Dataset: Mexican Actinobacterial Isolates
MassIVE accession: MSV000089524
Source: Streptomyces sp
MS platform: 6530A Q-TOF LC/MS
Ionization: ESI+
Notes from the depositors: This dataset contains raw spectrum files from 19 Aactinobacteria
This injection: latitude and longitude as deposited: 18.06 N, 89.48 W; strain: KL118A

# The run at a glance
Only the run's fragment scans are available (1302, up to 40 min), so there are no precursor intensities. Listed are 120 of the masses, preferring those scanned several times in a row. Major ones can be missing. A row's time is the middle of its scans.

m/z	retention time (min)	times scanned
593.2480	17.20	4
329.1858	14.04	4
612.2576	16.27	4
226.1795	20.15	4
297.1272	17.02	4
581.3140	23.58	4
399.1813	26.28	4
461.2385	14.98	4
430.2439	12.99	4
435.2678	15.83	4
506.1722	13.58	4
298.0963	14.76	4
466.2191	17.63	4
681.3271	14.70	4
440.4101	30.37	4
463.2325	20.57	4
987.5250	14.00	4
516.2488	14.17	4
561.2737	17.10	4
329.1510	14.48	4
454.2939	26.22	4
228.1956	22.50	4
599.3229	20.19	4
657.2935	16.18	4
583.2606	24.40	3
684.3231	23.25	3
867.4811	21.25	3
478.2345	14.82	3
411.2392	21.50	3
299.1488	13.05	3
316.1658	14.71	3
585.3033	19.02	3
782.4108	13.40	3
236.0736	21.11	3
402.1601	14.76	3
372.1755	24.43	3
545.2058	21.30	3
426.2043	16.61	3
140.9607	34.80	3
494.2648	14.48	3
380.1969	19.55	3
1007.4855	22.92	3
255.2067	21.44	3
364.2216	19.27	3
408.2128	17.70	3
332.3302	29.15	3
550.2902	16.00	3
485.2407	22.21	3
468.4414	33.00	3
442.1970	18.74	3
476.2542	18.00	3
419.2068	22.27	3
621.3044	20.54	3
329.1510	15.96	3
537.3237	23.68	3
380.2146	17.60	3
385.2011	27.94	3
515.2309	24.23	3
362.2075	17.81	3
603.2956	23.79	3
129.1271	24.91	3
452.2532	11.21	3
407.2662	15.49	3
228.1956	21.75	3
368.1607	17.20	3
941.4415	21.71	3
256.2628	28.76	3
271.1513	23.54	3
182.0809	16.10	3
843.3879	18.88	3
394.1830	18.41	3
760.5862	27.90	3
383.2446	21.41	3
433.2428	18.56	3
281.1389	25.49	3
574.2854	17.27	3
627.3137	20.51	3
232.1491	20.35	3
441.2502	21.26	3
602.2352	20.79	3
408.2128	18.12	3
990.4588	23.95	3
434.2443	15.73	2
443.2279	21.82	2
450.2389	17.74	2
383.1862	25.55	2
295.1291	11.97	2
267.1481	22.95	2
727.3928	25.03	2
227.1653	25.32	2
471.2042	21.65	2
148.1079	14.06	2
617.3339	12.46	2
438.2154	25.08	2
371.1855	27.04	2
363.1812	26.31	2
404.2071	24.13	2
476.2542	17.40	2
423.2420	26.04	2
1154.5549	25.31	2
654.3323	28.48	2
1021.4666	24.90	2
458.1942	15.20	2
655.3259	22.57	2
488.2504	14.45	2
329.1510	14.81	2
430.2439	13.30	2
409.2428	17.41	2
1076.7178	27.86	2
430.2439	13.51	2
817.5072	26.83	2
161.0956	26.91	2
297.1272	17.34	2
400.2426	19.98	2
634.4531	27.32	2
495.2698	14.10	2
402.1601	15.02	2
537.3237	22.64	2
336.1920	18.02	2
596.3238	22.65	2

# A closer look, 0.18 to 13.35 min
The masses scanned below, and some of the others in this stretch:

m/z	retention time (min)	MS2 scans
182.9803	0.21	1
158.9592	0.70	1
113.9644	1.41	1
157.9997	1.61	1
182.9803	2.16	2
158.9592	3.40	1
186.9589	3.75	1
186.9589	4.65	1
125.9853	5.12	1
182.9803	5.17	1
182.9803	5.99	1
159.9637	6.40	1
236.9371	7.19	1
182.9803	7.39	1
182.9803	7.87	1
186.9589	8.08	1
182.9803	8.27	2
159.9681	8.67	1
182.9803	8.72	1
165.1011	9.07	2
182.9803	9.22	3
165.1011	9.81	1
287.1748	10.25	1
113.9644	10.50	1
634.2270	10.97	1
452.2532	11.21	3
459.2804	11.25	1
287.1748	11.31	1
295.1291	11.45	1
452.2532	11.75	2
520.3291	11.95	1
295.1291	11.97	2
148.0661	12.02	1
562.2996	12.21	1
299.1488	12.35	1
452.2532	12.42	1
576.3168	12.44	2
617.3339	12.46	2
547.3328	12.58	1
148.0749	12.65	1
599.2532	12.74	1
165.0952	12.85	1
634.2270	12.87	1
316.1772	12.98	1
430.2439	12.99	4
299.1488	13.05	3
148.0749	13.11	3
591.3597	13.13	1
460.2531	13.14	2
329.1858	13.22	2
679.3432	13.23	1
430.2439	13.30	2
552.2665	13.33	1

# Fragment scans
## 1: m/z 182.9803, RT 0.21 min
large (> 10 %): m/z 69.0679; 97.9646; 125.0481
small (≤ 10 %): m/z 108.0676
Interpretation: Ion formula probably C3H4ClN2O5+. This scan alone may not settle the call. Confidence 0.74.

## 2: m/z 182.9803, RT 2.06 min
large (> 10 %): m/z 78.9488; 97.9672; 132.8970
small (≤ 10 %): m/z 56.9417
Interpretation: Reads as inorganic or metal-containing ion. This scan alone may not settle the call. Confidence 0.77.

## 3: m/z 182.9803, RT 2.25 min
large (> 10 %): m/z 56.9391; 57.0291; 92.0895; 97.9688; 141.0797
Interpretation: Reads as inorganic or metal-containing ion. This scan alone may not settle the call. Confidence 0.77.

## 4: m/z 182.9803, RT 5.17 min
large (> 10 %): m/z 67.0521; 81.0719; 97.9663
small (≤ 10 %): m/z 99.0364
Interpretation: Reads as inorganic or metal-containing ion. This scan alone may not settle the call. Confidence 0.77.

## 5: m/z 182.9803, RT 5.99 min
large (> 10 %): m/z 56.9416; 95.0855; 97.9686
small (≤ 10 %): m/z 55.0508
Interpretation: Reads as inorganic or metal-containing ion. Confidence 0.80.

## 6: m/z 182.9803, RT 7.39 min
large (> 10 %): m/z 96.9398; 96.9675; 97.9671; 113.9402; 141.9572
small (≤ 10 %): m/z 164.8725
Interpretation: Reads as inorganic or metal-containing ion. Confidence 0.80.

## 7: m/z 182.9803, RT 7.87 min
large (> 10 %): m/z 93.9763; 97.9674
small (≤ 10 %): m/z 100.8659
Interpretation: Reads as inorganic or metal-containing ion. This scan alone may not settle the call. Confidence 0.76.

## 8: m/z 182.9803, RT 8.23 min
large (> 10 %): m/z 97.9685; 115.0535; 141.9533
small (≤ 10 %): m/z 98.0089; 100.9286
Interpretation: Reads as inorganic or metal-containing ion. Confidence 0.80.

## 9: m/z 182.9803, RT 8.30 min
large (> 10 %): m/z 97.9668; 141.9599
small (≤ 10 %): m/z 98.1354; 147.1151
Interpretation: Reads as inorganic or metal-containing ion. This scan alone may not settle the call. Confidence 0.78.

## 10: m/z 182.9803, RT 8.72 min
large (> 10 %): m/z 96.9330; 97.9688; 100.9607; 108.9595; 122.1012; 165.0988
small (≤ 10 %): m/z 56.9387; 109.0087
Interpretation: Reads as inorganic or metal-containing ion. Confidence 0.80.

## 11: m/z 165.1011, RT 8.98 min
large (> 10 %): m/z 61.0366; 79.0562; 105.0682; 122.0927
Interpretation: Ion formula probably C9H13N2O+. Confidence 0.52.
Annotated peaks: 105.0682: C8H9+ (CH4N2O lost)
Possible structures for C9H12N2O [M+H]+ (probability): 0.41 Phenethylurea, NC(=O)NCCc1ccccc1; 0.59 other

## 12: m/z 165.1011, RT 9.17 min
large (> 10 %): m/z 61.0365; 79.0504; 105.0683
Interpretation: Ion formula probably C9H13N2O+. Confidence 0.67. Likely class: Benzene and substituted derivatives.
Annotated peaks: 105.0683: C8H9+ (CH4N2O lost)

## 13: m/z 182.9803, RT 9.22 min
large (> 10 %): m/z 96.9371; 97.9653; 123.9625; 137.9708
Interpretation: Reads as inorganic or metal-containing ion. This scan alone may not settle the call. Confidence 0.78.

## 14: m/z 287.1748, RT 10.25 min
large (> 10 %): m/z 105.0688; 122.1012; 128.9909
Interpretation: Ion formula probably C17H23N2O2+. Confidence 0.76.
Annotated peaks: 105.0688: C8H9+ (C9H14N2O2 lost)

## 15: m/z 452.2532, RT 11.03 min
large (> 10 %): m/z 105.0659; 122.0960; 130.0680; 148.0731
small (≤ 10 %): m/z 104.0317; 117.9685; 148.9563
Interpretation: Ion formula probably C26H34N3O4+. Confidence 0.79.
Annotated peaks: 104.0317: C3H6NO3+; 105.0659: C3H9N2O2+; 122.0960: C8H12N+; 148.0731: C9H10NO+

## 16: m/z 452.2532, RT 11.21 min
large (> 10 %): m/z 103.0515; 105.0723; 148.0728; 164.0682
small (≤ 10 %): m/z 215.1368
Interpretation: Ion formula probably C26H34N3O4+.

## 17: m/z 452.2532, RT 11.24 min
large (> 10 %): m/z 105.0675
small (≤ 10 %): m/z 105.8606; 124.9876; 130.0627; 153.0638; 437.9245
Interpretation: Ion formula probably C26H34N3O4+. This scan alone may not settle the call. Confidence 0.70.
Annotated peaks: 105.0675: C8H9+; 130.0627: C9H8N+; 153.0638: C7H9N2O2+

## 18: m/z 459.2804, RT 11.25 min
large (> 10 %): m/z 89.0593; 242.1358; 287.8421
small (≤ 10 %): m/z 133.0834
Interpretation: Likely decaethylene glycol, OCCOCCOCCOCCOCCOCCOCCOCCOCCOCCO (C20H42O11, [M+H]+). Confidence 0.89. Likely class: Organooxygen compounds.
Annotated peaks: 89.0593: C4H9O2+ from *CCOCCO; 133.0834: C6H13O3+ from *CCOCCOCCO
Possible structures for C20H42O11 [M+H]+ (probability): 0.89 decaethylene glycol, OCCOCCOCCOCCOCCOCCOCCOCCOCCOCCO; 0.11 other

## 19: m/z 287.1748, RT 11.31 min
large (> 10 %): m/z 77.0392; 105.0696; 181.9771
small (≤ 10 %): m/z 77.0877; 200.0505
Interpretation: Likely formula C17H22N2O2 ([M+H]+, ion C17H23N2O2+). Confidence 0.92.
Annotated peaks: 77.0392: C6H5+; 105.0696: C8H9+ (C9H14N2O2 lost)

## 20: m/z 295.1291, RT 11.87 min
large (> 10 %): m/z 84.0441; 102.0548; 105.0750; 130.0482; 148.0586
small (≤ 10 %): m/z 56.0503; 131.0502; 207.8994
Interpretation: Likely formula C14H18N2O5 ([M+H]+, ion C14H19N2O5+). Confidence 0.99. Likely class: Carboxylic acids and derivatives.
Annotated peaks: 56.0503: C3H6N+; 84.0441: C4H6NO+; 102.0548: C4H8NO2+ (C10H11NO3 lost); 130.0482: C5H8NO3+ (C9H11NO2 lost); 148.0586: C5H10NO4+ (C9H9NO lost)

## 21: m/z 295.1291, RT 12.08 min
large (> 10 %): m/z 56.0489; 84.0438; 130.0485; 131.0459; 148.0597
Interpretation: Likely formula C14H18N2O5 ([M+H]+, ion C14H19N2O5+). Confidence 0.94. Likely class: Carboxylic acids and derivatives.
Annotated peaks: 56.0489: C3H6N+; 84.0438: C4H6NO+; 130.0485: C5H8NO3+ (C9H11NO2 lost); 131.0459: C4H7N2O3+ (C10H12O2 lost); 148.0597: C5H10NO4+ (C9H9NO lost)
Possible structures for C14H18N2O5 [M+H]+ (probability): 0.16 2-[3-(4-aminophenyl)propanoylamino]pentanedioic acid, Nc1ccc(CCC(=O)NC(CCC(=O)O)C(=O)O)cc1; 0.05 2-[(4-ethylphenyl)carbamoylamino]pentanedioic acid, CCc1ccc(NC(=O)NC(CCC(=O)O)C(=O)O)cc1; 0.03 2-[(3,4-dimethylphenyl)carbamoylamino]pentanedioic acid, Cc1ccc(NC(=O)NC(CCC(=O)O)C(=O)O)cc1C; 0.76 other

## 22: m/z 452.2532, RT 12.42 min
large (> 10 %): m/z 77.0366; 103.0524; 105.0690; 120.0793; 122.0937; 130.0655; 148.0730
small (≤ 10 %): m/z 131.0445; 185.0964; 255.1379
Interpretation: Ion formula probably C26H34N3O4+. Confidence 0.79.
Annotated peaks: 77.0366: C6H5+; 103.0524: C8H7+; 105.0690: C8H9+; 120.0793: C8H10N+; 122.0937: C8H12N+; 130.0655: C9H8N+; 131.0445: C4H7N2O3+; 148.0730: C9H10NO+; 185.0964: C13H13O+; 255.1379: C17H19O2+ (C9H15N3O2 lost)

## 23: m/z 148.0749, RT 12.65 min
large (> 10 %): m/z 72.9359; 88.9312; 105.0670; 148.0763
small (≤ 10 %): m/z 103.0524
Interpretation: Ion formula probably C9H10NO+. Much of the strong signal is not assigned to this ion.

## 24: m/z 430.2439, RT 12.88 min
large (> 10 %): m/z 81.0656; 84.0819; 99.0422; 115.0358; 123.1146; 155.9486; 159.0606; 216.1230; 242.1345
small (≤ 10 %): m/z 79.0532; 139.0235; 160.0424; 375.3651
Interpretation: Likely COC(=O)CCC(=O)OCCN1C(C)(C)CC(OC(=O)CCC(=O)OC)CC1(C)C (C21H35NO8, [M+H]+). Confidence 0.75.
Annotated peaks: 79.0532: C6H7+; 84.0819: C5H10N+ tetrahydropyridinium (piperidine type); 99.0422: C5H7O2+; 123.1146: C9H15+; 139.0235: C3H7O6+; 216.1230: C10H18NO4+; 242.1345: C12H20NO4+ (C9H16O4 lost)
Possible structures for C21H35NO8 [M+H]+ (probability): 0.75 COC(=O)CCC(=O)OCCN1C(C)(C)CC(OC(=O)CCC(=O)OC)CC1(C)C; 0.25 other

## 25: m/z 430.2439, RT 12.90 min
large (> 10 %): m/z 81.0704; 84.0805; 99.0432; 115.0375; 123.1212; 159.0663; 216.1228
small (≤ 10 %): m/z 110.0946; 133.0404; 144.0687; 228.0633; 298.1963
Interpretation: Likely COC(=O)CCC(=O)OCCN1C(C)(C)CC(OC(=O)CCC(=O)OC)CC1(C)C (C21H35NO8, [M+H]+). Confidence 0.74.
Annotated peaks: 81.0704: C6H9+; 84.0805: C5H10N+ tetrahydropyridinium (piperidine type); 99.0432: C5H7O2+; 110.0946: C7H12N+; 115.0375: C5H7O3+ from *C(=O)CCC(=O)OC; 216.1228: C10H18NO4+; 298.1963: C16H28NO4+ (C5H8O4 lost)
Possible structures for C21H35NO8 [M+H]+ (probability): 0.74 COC(=O)CCC(=O)OCCN1C(C)(C)CC(OC(=O)CCC(=O)OC)CC1(C)C; 0.26 other

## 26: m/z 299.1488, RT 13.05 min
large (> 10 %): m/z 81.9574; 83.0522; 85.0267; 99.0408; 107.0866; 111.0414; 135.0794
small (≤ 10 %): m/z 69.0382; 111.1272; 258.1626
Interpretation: Likely formula C15H22O6 ([M+H]+, ion C15H23O6+). This scan alone may not settle the call. Confidence 0.87.
Annotated peaks: 85.0267: C4H5O2+; 107.0866: C8H11+ (C7H12O6 lost); 135.0794: C9H11O+ (C6H12O5 lost)

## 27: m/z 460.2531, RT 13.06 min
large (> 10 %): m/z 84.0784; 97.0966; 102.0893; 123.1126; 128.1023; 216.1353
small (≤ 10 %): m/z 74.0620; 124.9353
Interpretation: Small ions: 84.0784 C5H10N+. Tentative formulas, best first: C20H39NNaO9+ 0.15. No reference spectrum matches.

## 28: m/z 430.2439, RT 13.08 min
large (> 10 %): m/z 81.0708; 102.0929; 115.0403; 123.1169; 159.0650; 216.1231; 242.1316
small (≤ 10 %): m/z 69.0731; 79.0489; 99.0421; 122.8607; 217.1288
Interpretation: Likely COC(=O)CCC(=O)OCCN1C(C)(C)CC(OC(=O)CCC(=O)OC)CC1(C)C (C21H35NO8, [M+H]+). Confidence 0.77. Likely class: Carboxylic acids and derivatives.
Annotated peaks: 81.0708: C6H9+; 99.0421: C5H7O2+; 123.1169: C9H15+; 159.0650: C7H11O4+ from *CCOC(=O)CCC(=O)OC; 216.1231: C10H18NO4+
Possible structures for C21H35NO8 [M+H]+ (probability): 0.77 COC(=O)CCC(=O)OCCN1C(C)(C)CC(OC(=O)CCC(=O)OC)CC1(C)C; 0.23 other

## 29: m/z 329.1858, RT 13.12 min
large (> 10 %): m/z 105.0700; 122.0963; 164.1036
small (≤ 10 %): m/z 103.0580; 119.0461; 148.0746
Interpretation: The ion is C19H25N2O3+. Confidence 0.97.
Annotated peaks: 105.0700: C8H9+; 119.0461: C3H7N2O3+; 122.0963: C8H12N+

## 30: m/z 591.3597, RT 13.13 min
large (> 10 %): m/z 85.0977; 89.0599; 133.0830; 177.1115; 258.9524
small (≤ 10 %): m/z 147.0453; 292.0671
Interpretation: C26H54O14, seen as [M+H]+; assigned to HO-PEG13-OH, OCCOCCOCCOCCOCCOCCOCCOCCOCCOCCOCCOCCOCCO. Confidence 0.91. Likely class: Organooxygen compounds.
Annotated peaks: 89.0599: C4H9O2+ from *CCOCCO; 177.1115: C8H17O4+ from *CCOCCOCCOCCO
Possible structures for C26H54O14 [M+H]+ (probability): 0.91 HO-PEG13-OH, OCCOCCOCCOCCOCCOCCOCCOCCOCCOCCOCCOCCOCCO; 0.09 other

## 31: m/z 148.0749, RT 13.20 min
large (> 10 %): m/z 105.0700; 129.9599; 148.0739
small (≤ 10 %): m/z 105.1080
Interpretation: Ion formula probably C9H10NO+. Confidence 0.69.
Annotated peaks: 105.0700: C8H9+ (HNCO lost); 148.0739: precursor

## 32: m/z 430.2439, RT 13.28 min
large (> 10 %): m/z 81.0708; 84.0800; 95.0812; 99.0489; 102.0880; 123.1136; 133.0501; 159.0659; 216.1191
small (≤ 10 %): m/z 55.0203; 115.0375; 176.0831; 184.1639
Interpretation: Tentatively COC(=O)CCC(=O)OCCN1C(C)(C)CC(OC(=O)CCC(=O)OC)CC1(C)C (C21H35NO8, [M+H]+). Confidence 0.70.
Annotated peaks: 81.0708: C6H9+; 84.0800: C5H10N+; 115.0375: C5H7O3+; 133.0501: C5H9O4+; 159.0659: C7H11O4+; 216.1191: C10H18NO4+
Possible structures for C21H35NO8 [M+H]+ (probability): 0.70 COC(=O)CCC(=O)OCCN1C(C)(C)CC(OC(=O)CCC(=O)OC)CC1(C)C; 0.30 other

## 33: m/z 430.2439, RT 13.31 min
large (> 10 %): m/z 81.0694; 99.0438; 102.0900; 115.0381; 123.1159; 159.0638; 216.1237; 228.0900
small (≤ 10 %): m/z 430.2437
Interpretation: Likely COC(=O)CCC(=O)OCCN1C(C)(C)CC(OC(=O)CCC(=O)OC)CC1(C)C (C21H35NO8, [M+H]+). Confidence 0.76. Likely class: Carboxylic acids and derivatives.
Annotated peaks: 81.0694: C6H9+; 99.0438: C5H7O2+; 102.0900: C5H12NO+; 115.0381: C5H7O3+ from *C(=O)CCC(=O)OC; 123.1159: C9H15+; 159.0638: C7H11O4+ from *CCOC(=O)CCC(=O)OC; 216.1237: C10H18NO4+; 430.2437: precursor
Possible structures for C21H35NO8 [M+H]+ (probability): 0.76 COC(=O)CCC(=O)OCCN1C(C)(C)CC(OC(=O)CCC(=O)OC)CC1(C)C; 0.24 other

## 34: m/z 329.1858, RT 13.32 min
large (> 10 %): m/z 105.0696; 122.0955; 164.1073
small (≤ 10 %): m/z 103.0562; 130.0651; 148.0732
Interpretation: The ion is C19H25N2O3+. Confidence 0.97.
Annotated peaks: 105.0696: C8H9+; 122.0955: C8H12N+; 164.1073: C10H14NO+ (C9H11NO2 lost)

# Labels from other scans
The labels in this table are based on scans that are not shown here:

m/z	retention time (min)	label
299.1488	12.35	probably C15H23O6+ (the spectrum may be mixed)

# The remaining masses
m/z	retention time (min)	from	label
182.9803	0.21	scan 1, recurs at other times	tentatively C3H4ClN2O5+ (perhaps background, or a peak's tail)
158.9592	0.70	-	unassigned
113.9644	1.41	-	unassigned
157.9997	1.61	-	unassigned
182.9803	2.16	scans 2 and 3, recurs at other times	probably an inorganic or metal-containing ion (perhaps background, or a peak's tail)
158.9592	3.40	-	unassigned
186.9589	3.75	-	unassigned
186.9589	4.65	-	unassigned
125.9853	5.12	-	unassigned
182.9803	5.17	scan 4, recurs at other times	probably an inorganic or metal-containing ion (perhaps background, or a peak's tail)
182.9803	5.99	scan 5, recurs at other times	probably an inorganic or metal-containing ion (perhaps background, or a peak's tail)
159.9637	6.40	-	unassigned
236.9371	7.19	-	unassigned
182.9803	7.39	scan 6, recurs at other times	probably an inorganic or metal-containing ion (perhaps background, or a peak's tail)
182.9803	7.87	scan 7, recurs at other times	probably an inorganic or metal-containing ion (perhaps background, or a peak's tail)
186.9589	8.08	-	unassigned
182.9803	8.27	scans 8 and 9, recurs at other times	probably an inorganic or metal-containing ion (perhaps background, or a peak's tail)
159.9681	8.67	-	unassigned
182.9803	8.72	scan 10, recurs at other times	probably an inorganic or metal-containing ion (perhaps background, or a peak's tail)
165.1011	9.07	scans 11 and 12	tentatively C9H13N2O+
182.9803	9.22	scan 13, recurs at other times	probably an inorganic or metal-containing ion (perhaps background, or a peak's tail)
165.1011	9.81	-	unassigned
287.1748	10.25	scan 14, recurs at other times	tentatively C17H23N2O2+ (perhaps background, or a peak's tail)
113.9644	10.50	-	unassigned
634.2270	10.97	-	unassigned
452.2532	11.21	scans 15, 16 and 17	tentatively C26H34N3O4+
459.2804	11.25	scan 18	likely decaethylene glycol, C20H42O11 [M+H]+, usually a lab contaminant
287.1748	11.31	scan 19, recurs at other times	probably C17H22N2O2 [M+H]+ (perhaps background, or a peak's tail)
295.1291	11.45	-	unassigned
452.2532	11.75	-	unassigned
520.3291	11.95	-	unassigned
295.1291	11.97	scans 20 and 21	probably C14H18N2O5 [M+H]+
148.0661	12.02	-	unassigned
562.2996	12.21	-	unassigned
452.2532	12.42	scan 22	tentatively C26H34N3O4+
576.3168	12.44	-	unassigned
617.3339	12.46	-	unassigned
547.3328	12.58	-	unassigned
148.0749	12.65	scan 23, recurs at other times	tentatively C9H10NO+ (the spectrum may be mixed) (perhaps background, or a peak's tail)
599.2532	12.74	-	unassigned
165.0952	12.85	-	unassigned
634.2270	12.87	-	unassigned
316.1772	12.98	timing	probably [M+NH4]+ of the molecule that gives 299.1488 (C15H22O6)
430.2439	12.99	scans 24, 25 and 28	likely COC(=O)CCC(=O)OCCN1C(C)(C)CC(OC(=O)CCC(=O)OC)CC1(C)C, C21H35NO8 [M+H]+, usually a lab contaminant
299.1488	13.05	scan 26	probably C15H22O6 [M+H]+
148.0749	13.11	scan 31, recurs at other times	tentatively C9H10NO+ (perhaps background, or a peak's tail)
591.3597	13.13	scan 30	HO-PEG13-OH, C26H54O14 [M+H]+, usually a lab contaminant
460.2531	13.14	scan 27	unassigned
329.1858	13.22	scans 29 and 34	C19H25N2O3+
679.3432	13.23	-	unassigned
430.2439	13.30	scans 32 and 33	likely COC(=O)CCC(=O)OCCN1C(C)(C)CC(OC(=O)CCC(=O)OC)CC1(C)C, C21H35NO8 [M+H]+, usually a lab contaminant
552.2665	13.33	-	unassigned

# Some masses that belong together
- At 13.05 min, 2 masses probably come from one molecule, C15H22O6: 299.1488 [M+H]+ and 316.1772 [M+NH4]+.